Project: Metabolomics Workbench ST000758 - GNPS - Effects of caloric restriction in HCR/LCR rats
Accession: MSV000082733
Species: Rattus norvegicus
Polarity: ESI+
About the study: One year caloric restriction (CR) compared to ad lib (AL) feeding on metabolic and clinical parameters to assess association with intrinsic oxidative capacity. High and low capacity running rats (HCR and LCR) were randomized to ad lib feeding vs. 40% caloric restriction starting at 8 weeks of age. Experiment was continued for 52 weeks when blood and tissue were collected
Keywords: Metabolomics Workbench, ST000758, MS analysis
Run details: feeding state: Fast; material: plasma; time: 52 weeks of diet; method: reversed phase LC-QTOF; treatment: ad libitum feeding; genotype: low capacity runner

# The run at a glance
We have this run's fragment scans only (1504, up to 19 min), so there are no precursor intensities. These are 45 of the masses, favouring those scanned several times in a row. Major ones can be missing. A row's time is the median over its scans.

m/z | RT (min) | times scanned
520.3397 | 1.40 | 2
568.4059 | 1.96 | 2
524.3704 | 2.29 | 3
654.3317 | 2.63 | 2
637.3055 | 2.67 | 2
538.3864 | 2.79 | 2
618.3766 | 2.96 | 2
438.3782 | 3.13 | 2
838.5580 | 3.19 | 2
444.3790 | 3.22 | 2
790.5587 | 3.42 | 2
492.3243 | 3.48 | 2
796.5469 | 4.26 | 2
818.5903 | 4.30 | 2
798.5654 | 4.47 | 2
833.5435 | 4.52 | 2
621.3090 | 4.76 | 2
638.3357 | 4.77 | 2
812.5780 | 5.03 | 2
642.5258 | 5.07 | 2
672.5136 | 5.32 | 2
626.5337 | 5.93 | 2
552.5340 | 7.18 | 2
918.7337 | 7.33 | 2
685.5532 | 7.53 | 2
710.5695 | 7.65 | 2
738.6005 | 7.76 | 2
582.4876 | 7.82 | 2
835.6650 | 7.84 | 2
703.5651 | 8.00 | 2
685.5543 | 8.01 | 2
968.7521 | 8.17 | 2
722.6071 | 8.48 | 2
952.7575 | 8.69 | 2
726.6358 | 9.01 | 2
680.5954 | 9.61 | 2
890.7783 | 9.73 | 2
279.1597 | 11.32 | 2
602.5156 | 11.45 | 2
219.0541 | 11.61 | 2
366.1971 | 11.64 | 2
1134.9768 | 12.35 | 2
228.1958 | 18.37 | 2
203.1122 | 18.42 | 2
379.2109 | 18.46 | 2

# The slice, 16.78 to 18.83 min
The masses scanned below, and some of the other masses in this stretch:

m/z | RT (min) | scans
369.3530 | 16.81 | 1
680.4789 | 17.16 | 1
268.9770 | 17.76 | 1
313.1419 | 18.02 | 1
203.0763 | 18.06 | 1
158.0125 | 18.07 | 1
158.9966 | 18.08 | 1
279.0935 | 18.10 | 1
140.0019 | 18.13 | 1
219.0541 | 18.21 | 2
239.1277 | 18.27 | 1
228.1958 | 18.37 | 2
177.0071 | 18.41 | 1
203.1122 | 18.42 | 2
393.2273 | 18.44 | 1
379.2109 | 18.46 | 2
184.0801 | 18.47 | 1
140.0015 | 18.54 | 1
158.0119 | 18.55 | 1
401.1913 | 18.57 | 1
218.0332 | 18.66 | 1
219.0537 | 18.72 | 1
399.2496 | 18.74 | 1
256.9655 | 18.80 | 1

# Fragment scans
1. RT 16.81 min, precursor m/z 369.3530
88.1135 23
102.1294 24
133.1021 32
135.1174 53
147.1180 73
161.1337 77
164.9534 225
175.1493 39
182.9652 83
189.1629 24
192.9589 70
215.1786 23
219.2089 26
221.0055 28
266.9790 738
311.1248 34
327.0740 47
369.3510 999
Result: Fragments with one fitting formula: 161.1337 C12H17+, 147.1180 C11H15+, 135.1174 C10H15+. No confident formula. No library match.

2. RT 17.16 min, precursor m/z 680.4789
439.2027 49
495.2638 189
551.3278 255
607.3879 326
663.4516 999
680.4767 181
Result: Tentative composition C42H67NO4P+. This ion alone may not settle the call.

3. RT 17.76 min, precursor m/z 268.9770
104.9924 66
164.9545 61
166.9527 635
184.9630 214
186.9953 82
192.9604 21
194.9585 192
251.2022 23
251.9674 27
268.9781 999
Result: Likely inorganic or metal-containing ion. (p = 0.80)

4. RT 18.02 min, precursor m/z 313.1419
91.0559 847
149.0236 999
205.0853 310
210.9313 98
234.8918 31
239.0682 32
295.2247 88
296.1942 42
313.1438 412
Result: Ion formula C19H21O4+; adduct and structure open. This scan alone may not settle the call.

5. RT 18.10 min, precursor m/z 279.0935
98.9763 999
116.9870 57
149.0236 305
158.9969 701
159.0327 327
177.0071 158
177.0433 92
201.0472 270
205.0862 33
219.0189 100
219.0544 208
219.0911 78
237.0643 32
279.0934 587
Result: Ion formula C18H16OP+; adduct and structure open. Some main peaks are unassigned, so the spectrum may be mixed.

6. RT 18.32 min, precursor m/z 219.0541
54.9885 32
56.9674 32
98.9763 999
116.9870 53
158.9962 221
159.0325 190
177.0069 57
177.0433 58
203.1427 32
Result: Likely metal adduct ion. (p = 0.60)

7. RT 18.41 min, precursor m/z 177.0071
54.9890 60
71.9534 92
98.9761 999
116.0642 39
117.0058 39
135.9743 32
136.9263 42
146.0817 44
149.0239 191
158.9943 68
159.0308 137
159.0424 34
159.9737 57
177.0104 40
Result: Likely metal adduct ion. (p = 0.59)

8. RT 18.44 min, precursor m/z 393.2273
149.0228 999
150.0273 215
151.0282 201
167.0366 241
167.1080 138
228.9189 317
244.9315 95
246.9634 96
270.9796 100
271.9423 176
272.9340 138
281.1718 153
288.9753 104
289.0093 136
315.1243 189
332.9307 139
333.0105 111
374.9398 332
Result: Tentative composition C22H33O6+. This scan alone may not settle the call.

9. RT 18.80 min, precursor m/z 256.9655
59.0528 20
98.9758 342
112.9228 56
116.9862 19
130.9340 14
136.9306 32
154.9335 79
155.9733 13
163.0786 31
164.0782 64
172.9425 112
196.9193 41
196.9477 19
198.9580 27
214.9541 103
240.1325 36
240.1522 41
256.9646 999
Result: Likely inorganic or metal-containing ion. (p = 0.80)

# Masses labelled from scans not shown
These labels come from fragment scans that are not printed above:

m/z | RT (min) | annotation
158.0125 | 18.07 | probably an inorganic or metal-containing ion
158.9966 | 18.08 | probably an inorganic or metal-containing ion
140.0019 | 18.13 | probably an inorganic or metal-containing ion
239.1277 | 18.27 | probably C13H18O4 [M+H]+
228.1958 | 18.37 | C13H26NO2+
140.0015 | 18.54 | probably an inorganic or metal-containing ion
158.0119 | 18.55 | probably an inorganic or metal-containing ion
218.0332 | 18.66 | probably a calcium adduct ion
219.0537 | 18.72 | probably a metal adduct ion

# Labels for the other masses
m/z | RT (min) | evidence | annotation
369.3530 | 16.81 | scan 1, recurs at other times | unlabelled (perhaps background, or a peak's tail)
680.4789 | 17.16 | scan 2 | tentatively C42H67NO4P+
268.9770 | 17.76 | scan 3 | probably an inorganic or metal-containing ion
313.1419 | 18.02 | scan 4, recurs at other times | probably C19H21O4+ (perhaps background, or a peak's tail)
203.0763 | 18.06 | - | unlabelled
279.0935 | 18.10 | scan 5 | probably C18H16OP+ (the spectrum may be mixed)
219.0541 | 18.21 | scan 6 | probably a metal adduct ion
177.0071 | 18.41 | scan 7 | probably a metal adduct ion
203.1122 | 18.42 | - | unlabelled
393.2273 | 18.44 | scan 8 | tentatively C22H33O6+
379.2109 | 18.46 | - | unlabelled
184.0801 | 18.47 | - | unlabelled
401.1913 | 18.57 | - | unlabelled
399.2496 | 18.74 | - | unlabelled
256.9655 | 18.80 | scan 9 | probably an inorganic or metal-containing ion